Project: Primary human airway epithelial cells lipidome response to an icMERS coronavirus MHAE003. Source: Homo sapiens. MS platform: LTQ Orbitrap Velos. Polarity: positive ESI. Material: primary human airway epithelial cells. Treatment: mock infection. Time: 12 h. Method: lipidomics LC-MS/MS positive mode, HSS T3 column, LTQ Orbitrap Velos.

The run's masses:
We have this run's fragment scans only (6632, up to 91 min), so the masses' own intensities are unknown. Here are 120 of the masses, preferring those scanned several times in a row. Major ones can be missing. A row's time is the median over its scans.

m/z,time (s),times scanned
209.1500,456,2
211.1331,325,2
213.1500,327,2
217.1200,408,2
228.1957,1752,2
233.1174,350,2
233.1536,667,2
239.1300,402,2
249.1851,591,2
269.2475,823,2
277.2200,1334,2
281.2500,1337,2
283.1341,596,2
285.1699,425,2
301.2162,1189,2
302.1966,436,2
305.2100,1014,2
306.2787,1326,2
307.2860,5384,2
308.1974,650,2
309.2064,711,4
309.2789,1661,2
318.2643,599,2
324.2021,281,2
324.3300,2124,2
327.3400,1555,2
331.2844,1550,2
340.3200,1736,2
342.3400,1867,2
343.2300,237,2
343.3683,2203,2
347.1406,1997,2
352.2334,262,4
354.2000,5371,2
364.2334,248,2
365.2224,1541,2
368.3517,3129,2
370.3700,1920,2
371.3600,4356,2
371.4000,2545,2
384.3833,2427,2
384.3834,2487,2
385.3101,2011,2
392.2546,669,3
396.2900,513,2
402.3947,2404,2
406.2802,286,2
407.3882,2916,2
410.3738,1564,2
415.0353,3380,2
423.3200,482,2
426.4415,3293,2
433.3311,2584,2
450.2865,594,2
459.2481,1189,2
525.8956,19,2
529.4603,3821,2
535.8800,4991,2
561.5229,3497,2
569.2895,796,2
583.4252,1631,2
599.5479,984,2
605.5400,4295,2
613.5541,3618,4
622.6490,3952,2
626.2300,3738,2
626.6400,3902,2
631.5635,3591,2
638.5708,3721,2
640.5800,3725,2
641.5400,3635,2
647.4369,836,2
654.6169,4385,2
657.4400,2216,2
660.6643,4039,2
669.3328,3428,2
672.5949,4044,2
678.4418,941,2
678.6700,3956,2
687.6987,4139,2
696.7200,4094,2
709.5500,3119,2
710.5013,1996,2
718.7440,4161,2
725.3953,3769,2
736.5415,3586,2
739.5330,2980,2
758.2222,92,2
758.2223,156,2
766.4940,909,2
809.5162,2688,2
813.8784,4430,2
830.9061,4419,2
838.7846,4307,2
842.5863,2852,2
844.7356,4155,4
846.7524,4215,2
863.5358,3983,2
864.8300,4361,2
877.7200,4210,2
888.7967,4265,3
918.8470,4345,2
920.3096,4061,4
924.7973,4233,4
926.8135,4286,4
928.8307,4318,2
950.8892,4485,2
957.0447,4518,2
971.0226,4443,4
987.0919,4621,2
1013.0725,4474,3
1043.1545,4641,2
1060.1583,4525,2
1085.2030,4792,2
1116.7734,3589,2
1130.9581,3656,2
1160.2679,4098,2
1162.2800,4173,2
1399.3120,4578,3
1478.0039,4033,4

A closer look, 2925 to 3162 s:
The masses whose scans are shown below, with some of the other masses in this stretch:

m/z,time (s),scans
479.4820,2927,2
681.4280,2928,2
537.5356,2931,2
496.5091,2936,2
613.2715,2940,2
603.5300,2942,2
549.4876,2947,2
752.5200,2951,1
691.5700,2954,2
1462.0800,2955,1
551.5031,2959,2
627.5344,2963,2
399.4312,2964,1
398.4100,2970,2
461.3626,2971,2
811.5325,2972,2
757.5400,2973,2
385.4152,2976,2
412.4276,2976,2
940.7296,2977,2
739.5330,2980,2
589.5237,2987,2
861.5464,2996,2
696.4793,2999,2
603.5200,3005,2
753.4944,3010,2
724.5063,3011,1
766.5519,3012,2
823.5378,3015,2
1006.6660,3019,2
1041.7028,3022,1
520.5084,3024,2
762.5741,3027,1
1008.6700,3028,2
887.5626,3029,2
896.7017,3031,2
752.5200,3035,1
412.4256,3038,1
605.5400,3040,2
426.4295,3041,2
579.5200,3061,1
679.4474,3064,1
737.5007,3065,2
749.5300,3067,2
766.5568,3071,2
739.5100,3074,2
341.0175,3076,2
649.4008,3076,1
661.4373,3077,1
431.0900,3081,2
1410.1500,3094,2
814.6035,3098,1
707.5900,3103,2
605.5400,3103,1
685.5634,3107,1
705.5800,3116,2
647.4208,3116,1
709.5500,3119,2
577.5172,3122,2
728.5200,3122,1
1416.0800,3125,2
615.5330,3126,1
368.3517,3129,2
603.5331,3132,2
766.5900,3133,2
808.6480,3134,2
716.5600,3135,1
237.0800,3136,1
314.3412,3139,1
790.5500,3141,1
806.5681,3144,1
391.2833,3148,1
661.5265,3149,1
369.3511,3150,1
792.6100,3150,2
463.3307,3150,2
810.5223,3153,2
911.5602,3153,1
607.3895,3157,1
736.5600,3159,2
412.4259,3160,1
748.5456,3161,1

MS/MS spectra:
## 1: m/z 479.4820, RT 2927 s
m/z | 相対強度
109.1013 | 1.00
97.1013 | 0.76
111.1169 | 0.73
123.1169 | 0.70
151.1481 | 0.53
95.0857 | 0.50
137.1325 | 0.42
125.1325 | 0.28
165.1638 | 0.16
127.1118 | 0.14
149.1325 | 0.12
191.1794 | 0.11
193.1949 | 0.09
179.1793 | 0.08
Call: Formula candidates: C32H63O2+ 0.76. Assuming C32H63O2+: assigned ions: 193.1949 C14H25+, 191.1794 C14H23+, 179.1793 C13H23+, 165.1638 C12H21+, 151.1481 C11H19+, 149.1325 C11H17+, 137.1325 C10H17+, 127.1118 C8H15O+, 125.1325 C9H17+, 123.1169 C9H15+, 111.1169 C8H15+, 109.1013 C8H13+, 97.1013 C7H13+, 95.0857 C7H11+. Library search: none.

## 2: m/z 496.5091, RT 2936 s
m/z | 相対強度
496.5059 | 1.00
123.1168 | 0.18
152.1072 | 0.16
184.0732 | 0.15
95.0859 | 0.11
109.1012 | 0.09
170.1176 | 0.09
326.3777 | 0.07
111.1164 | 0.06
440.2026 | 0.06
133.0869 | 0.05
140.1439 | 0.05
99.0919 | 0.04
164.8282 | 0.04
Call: Fragments with one fitting formula: 140.1439 C9H18N+, 123.1168 C9H15+, 111.1164 C8H15+, 109.1012 C8H13+, 99.0919 C5H11N2+, 95.0859 C7H11+. No confident formula. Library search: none.

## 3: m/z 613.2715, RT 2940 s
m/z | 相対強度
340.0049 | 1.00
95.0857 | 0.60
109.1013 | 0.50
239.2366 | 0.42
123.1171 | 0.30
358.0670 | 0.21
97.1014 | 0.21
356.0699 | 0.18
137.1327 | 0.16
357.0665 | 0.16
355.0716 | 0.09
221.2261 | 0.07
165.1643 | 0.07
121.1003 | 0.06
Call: Fragments with one fitting formula: 165.1643 C12H21+, 137.1327 C10H17+, 123.1171 C9H15+, 109.1013 C8H13+, 97.1014 C7H13+, 95.0857 C7H11+. No confident formula. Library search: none.

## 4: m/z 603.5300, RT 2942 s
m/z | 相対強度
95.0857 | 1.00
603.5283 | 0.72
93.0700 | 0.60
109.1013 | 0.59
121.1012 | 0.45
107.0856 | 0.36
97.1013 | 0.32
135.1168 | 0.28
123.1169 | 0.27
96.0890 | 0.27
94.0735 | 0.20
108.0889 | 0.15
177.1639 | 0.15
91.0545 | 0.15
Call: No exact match. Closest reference: DG 34:1 ([M+H-H2O]+ 577.5190), shifted by +26.0157 (+C2H2). That gives C39H71O4+. The formula is firmer than the structure.
Peak assignments:
  93.0700 C7H9+
  95.0857 C7H11+
  97.1013 C7H13+
  107.0856 C8H11+
  109.1013 C8H13+
  121.1012 C9H13+
  123.1169 C9H15+
  135.1168 C10H15+
  177.1639 C13H21+
  603.5283 C39H71O4+ precursor

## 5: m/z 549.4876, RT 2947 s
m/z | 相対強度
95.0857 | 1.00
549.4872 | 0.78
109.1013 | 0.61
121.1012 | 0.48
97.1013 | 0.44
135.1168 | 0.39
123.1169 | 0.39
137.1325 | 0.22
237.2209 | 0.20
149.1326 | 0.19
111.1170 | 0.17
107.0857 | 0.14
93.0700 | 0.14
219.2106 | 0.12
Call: C35H65O4+; most likely C35H66O5 as [M+H-H2O]+. No structure assigned. Likely class: Glycerolipids.
Peak assignments:
  93.0700 C7H9+
  95.0857 C7H11+
  97.1013 C7H13+
  107.0857 C8H11+
  109.1013 C8H13+
  111.1170 C8H15+
  121.1012 C9H13+
  123.1169 C9H15+
  135.1168 C10H15+
  137.1325 C10H17+
  149.1326 C11H17+
  219.2106 C16H27+
  237.2209 C16H29O+
  549.4872 C35H65O4+ precursor

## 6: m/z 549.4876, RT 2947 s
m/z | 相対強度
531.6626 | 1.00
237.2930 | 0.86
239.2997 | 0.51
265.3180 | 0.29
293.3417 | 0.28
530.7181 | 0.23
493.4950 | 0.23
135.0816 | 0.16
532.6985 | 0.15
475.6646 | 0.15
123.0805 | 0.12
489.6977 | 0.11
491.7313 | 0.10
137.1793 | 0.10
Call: Ion formula C35H65O4+; adduct and structure open. A better scan would help confirm this.

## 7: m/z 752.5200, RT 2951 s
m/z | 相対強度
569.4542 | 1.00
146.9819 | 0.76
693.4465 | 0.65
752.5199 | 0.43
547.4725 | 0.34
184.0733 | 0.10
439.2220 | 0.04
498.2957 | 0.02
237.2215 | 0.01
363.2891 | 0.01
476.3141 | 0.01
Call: C40H76NNaO8P+; most likely C40H76NO8P as [M+Na]+. No structure assigned. Likely class: Glycerophospholipids.
Peak assignments:
  146.9819 C2H5NaO4P+
  439.2220 C21H37NaO6P+
  693.4465 C37H67NaO8P+ (C3H9N lost)
  752.5199 C40H76NNaO8P+ precursor

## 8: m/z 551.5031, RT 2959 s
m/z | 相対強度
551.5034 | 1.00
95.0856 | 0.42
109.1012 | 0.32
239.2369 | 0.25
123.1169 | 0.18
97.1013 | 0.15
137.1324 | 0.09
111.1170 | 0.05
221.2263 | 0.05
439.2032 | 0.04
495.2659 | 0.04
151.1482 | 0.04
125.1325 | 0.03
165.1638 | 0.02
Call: Ion formula C35H67O4+; adduct and structure open. Likely class: Glycerolipids.
Peak assignments:
  95.0856 C7H11+
  97.1013 C7H13+
  109.1012 C8H13+
  111.1170 C8H15+
  123.1169 C9H15+
  125.1325 C9H17+
  137.1324 C10H17+
  151.1482 C11H19+
  165.1638 C12H21+
  221.2263 C16H29+
  239.2369 C16H31O+
  551.5034 C35H67O4+ precursor

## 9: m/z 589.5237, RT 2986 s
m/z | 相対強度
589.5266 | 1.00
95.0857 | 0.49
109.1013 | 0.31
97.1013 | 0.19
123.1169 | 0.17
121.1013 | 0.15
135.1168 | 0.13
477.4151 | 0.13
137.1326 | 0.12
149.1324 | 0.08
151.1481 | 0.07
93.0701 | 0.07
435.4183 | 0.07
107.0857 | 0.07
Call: Fragments with one fitting formula: 151.1481 C11H19+, 149.1324 C11H17+, 137.1326 C10H17+, 135.1168 C10H15+, 123.1169 C9H15+, 121.1013 C9H13+, 109.1013 C8H13+, 107.0857 C8H11+, 97.1013 C7H13+, 95.0857 C7H11+, 93.0701 C7H9+. No confident formula. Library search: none.

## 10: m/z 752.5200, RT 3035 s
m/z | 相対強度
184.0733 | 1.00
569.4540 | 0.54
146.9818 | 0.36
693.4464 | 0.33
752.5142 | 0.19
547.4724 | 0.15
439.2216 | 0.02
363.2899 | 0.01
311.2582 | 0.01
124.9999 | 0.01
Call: Best ion formula, uncertain: C42H75NO8P+.
Peak assignments:
  184.0733 C5H15NO4P+
  547.4724 C35H63O4+
  693.4464 C39H66O8P+ (C3H9N lost)
  752.5142 C42H75NO8P+ precursor

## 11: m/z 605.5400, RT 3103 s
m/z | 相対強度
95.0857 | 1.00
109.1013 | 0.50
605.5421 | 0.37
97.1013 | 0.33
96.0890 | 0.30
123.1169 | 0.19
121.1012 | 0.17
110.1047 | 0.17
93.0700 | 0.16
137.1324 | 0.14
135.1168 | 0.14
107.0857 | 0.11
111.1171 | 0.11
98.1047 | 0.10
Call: Fragments with one fitting formula: 137.1324 C10H17+, 135.1168 C10H15+, 123.1169 C9H15+, 121.1012 C9H13+, 111.1171 C8H15+, 109.1013 C8H13+, 107.0857 C8H11+, 97.1013 C7H13+, 95.0857 C7H11+, 93.0700 C7H9+. Formula candidates: C41H69N2O+ 0.19. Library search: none.

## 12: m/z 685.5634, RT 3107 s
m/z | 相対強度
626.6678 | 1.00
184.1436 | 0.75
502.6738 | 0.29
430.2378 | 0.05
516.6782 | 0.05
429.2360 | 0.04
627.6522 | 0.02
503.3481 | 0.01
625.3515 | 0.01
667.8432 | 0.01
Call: Reads as inorganic or metal-containing ion.

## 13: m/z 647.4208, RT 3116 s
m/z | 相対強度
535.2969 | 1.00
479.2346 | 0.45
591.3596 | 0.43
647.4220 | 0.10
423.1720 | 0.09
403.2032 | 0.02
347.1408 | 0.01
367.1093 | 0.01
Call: Precursor loses C4H8 to 591.3596. Formula candidates: C30H63O14+ 0.41. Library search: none.

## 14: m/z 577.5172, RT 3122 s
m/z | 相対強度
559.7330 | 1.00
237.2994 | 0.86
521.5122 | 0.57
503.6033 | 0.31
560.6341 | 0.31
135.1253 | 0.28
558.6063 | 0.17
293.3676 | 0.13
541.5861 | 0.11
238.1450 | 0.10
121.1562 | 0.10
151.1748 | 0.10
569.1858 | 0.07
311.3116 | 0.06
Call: Ion formula C37H69O4+; adduct and structure open. A better scan would help confirm this.

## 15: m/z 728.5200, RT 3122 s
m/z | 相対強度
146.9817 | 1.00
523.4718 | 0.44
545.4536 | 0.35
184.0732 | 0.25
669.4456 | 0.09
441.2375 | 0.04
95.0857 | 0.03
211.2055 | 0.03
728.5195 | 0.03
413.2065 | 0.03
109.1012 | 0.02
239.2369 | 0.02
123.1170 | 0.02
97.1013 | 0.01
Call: C38H76NNaO8P+; most likely C38H76NO8P as [M+Na]+. No structure assigned. Likely class: Glycerophospholipids.
Peak assignments:
  146.9817 C2H5NaO4P+
  441.2375 C21H39NaO6P+
  669.4456 C35H67NaO8P+ (C3H9N lost)
  728.5195 C38H76NNaO8P+ precursor

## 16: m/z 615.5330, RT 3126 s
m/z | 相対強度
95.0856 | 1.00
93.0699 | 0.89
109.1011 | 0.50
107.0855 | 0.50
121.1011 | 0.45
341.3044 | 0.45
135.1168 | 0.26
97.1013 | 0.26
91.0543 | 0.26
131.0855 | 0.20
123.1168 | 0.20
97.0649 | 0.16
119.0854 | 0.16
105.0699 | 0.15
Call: Best ion formula, uncertain: C40H71O4+. Likely class: Glycerolipids.
Peak assignments:
  91.0543 C7H7+
  93.0699 C7H9+
  95.0856 C7H11+
  97.0649 C6H9O+
  97.1013 C7H13+
  105.0699 C8H9+
  107.0855 C8H11+
  109.1011 C8H13+
  119.0854 C9H11+
  121.1011 C9H13+
  123.1168 C9H15+
  131.0855 C10H11+
  135.1168 C10H15+
  341.3044 C21H41O3+

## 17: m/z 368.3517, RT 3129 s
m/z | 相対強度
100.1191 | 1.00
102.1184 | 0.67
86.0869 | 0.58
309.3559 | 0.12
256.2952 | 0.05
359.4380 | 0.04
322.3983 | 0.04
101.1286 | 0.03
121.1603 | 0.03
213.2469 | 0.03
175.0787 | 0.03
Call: Ion formula C23H46NO2+; adduct and structure open. A better scan would help confirm this. Much of the strong signal is not assigned to this ion.

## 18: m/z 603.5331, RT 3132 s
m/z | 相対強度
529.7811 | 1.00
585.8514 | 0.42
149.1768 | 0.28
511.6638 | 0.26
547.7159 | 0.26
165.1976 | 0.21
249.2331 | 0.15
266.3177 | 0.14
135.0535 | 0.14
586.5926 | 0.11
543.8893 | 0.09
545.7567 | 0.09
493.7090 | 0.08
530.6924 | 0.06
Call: Ion formula C39H71O4+; adduct and structure open. A better scan would help confirm this.

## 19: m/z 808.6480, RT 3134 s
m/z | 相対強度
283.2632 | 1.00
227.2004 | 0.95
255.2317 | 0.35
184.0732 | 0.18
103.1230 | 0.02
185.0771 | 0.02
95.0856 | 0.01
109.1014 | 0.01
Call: [M+NH4]+ of C44H86O11; probably CCCCCCCCCCCCCCCC(=O)OCCOCCOCCOCCOCCOCCOCCOCCOC(=O)CCCCCCCCCCC or a near isomer. Likely class: Glycerolipids.
Peak assignments:
  227.2004 C14H27O2+
  255.2317 C16H31O2+
  283.2632 C18H35O2+

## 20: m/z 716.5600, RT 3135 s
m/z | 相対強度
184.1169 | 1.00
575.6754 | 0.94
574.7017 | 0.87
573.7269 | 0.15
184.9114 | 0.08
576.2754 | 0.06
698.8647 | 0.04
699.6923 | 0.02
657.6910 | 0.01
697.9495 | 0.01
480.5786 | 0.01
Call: Best ion formula, uncertain: C40H79NO7P+. A better scan would help confirm this. Much of the strong signal is not assigned to this ion.

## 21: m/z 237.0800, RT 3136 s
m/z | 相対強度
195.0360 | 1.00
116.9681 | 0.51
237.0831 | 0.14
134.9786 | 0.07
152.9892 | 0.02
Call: Reads as inorganic or metal-containing ion.

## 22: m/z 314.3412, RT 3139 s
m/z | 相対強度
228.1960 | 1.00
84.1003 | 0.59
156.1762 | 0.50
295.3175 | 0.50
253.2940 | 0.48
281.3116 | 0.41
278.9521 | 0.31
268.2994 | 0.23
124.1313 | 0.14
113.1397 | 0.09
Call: Best ion formula, uncertain: C20H44NO+. Much of the strong signal is not assigned to this ion.

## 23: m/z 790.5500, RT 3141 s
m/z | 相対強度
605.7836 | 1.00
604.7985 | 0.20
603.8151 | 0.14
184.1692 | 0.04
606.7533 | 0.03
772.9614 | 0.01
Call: Best ion formula, uncertain: C42H79NO10P+. What was isolated is the M+2 isotope of that ion.

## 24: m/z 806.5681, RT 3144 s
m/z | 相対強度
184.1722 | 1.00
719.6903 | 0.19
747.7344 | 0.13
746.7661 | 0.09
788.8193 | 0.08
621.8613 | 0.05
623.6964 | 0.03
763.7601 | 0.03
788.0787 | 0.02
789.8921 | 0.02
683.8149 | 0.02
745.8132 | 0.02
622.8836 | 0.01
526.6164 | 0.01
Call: Best ion formula, uncertain: C46H81NO8P+. Much of the strong signal is not assigned to this ion.

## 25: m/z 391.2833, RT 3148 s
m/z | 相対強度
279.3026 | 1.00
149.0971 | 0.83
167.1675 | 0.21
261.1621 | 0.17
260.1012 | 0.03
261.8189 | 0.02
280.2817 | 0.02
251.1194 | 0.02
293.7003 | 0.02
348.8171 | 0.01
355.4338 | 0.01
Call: Best ion formula, uncertain: C24H39O4+.

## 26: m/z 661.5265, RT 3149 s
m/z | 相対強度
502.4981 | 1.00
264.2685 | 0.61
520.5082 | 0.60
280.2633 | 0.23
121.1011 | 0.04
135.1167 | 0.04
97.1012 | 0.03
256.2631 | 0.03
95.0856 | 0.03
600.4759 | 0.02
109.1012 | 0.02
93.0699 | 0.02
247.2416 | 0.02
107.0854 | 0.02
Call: Likely the lipid PE-Cer 34:1;O2 (C36H73N2O6P, [M+H]+).
Peak assignments:
  121.1011 C9H13+
  264.2685 C18H34N+
  280.2633 C18H34NO+
  502.4981 C34H64NO+
  520.5082 C34H66NO2+

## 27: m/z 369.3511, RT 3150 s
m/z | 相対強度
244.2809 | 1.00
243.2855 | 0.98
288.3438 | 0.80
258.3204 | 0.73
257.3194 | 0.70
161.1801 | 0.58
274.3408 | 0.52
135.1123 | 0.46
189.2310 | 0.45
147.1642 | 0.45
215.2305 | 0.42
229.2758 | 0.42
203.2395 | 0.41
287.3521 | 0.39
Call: Ion formula C27H45+; adduct and structure open. A better scan would help confirm this. Much of the strong signal is not assigned to this ion.

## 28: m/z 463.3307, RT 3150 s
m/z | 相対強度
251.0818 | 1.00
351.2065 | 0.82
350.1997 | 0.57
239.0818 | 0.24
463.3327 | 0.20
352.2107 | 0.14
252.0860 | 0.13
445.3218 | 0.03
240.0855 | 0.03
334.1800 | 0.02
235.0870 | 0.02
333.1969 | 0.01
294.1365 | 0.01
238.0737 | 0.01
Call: [M+H]+ of C30H42N2O2; a weak lead is 1,4-bis(octylamino)anthracene-9,10-dione, CCCCCCCCNc1ccc(NCCCCCCCC)c2c1C(=O)c1ccccc1C2=O or something close to it. Likely class: Anthracenes.
Structure candidates for C30H42N2O2 [M+H]+, most likely first:
  1,4-bis(octylamino)anthracene-9,10-dione, CCCCCCCCNc1ccc(NCCCCCCCC)c2c1C(=O)c1ccccc1C2=O, p=26%
  1,4-bis(2-ethylhexylamino)anthracene-9,10-dione, CCCCC(CC)CNc1ccc(NCC(CC)CCCC)c2c1C(=O)c1ccccc1C2=O, p=26%
  something else, p=48%
Peak assignments:
  239.0818 C14H11N2O2+
  251.0818 C15H11N2O2+
  350.1997 C22H26N2O2+•
  351.2065 C22H27N2O2+
  463.3327 C30H43N2O2+ precursor

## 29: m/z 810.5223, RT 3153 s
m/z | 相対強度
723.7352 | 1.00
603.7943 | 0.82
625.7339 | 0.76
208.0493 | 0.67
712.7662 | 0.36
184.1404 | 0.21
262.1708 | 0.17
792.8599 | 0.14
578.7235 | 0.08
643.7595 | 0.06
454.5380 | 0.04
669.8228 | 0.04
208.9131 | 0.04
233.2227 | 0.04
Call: Ion formula C42H78NNaO10P+; adduct and structure open. A better scan would help confirm this. Much of the strong signal is not assigned to this ion.

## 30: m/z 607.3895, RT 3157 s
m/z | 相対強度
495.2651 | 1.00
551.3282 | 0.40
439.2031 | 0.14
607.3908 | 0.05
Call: C38H56O4P+; most likely C38H55O4P as [M+H]+. No structure assigned.
Structure candidates for C38H55O4P [M+H]+, most likely first:
  CC(C)(C)c1ccc(OP(=O)(Oc2ccc(C(C)(C)C)cc2C(C)(C)C)Oc2ccc(C(C)(C)C)cc2C(C)(C)C)cc1 (in silico), p=17%
  (2-tert-butylphenyl) bis(2,4-ditert-butylphenyl) phosphate, CC(C)(C)c1ccc(OP(=O)(Oc2ccccc2C(C)(C)C)Oc2ccc(C(C)(C)C)cc2C(C)(C)C)c(C(C)(C)C)c1, p=3%
  something else, p=80%
Peak assignments:
  439.2031 C26H32O4P+
  495.2651 C30H40O4P+
  551.3282 C34H48O4P+ (C4H8 lost)
  607.3908 C38H56O4P+ precursor

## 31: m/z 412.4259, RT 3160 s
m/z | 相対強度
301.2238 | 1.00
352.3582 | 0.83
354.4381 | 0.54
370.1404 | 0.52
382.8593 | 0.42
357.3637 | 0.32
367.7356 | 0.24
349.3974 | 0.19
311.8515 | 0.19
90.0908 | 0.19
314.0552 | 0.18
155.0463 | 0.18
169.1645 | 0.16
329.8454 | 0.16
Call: Fragments with one fitting formula: 90.0908 C4H12NO+. No confident formula. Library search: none.

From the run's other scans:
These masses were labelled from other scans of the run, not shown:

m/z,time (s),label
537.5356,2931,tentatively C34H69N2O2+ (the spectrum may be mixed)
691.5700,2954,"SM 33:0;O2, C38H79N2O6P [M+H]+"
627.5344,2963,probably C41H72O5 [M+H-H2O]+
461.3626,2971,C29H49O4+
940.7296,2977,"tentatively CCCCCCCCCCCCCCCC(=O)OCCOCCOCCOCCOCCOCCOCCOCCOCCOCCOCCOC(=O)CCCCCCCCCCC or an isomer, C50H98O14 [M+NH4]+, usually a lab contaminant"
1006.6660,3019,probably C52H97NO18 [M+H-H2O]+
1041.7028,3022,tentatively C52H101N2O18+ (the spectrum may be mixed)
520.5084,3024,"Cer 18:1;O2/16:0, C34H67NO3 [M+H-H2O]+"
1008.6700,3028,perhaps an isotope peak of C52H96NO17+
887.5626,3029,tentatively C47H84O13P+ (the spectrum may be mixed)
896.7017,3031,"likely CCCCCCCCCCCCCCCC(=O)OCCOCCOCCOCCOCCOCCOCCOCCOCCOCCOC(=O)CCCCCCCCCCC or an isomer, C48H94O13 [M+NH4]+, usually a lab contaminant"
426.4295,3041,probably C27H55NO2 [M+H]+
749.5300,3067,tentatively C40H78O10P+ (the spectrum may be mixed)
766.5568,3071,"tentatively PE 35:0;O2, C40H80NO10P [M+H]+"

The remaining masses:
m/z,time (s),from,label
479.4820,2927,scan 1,no label
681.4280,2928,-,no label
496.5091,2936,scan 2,no label
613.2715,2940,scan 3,no label
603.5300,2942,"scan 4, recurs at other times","C39H71O4+ (perhaps background, or a peak's tail)"
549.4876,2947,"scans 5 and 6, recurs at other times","probably C35H66O5 [M+H-H2O]+ (perhaps background, or a peak's tail)"
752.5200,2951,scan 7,probably C40H76NO8P [M+Na]+
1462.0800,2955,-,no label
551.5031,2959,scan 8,C35H67O4+
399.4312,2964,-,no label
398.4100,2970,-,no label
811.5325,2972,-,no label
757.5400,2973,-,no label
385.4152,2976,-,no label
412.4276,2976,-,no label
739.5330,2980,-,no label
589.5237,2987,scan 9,no label
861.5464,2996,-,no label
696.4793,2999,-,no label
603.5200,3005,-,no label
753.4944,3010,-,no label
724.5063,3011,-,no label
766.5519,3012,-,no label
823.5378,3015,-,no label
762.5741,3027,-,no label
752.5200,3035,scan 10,tentatively C42H75NO8P+
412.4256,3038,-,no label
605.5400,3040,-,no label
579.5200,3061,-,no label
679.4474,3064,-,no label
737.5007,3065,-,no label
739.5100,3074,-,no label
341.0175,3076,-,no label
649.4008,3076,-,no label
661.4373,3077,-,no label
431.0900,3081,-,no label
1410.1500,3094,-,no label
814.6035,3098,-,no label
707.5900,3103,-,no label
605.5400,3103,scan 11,no label
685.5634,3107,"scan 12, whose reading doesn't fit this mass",no label
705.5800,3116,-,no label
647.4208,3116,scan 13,no label
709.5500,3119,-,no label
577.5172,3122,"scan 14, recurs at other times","probably C37H69O4+ (perhaps background, or a peak's tail)"
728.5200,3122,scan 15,probably C38H76NO8P [M+Na]+
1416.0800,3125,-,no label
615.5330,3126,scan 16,tentatively C40H71O4+
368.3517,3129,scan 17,probably C23H46NO2+ (the spectrum may be mixed)
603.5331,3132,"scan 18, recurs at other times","probably C39H71O4+ (perhaps background, or a peak's tail)"
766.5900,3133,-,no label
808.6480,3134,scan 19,"likely CCCCCCCCCCCCCCCC(=O)OCCOCCOCCOCCOCCOCCOCCOCCOC(=O)CCCCCCCCCCC or an isomer, C44H86O11 [M+NH4]+, usually a lab contaminant"
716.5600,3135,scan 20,tentatively C40H79NO7P+ (the spectrum may be mixed)
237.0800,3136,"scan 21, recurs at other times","probably an inorganic or metal-containing ion (perhaps background, or a peak's tail)"
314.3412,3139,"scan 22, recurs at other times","tentatively C20H44NO+ (the spectrum may be mixed) (perhaps background, or a peak's tail)"
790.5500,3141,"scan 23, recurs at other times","perhaps an isotope peak of C42H79NO10P+ (perhaps background, or a peak's tail)"
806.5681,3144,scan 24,tentatively C46H81NO8P+ (the spectrum may be mixed)
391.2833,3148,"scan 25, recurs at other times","tentatively C24H39O4+ (perhaps background, or a peak's tail)"
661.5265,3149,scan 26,"likely PE-Cer 34:1;O2, C36H73N2O6P [M+H]+"
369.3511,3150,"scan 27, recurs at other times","probably C27H45+ (the spectrum may be mixed) (perhaps background, or a peak's tail)"
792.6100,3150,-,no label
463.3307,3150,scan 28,"tentatively 1,4-bis(octylamino)anthracene-9,10-dione or an isomer, C30H42N2O2 [M+H]+, usually a lab contaminant"
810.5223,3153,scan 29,probably C42H78NNaO10P+ (the spectrum may be mixed)
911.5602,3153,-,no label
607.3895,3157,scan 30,probably C38H55O4P [M+H]+
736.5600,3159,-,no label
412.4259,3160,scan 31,no label
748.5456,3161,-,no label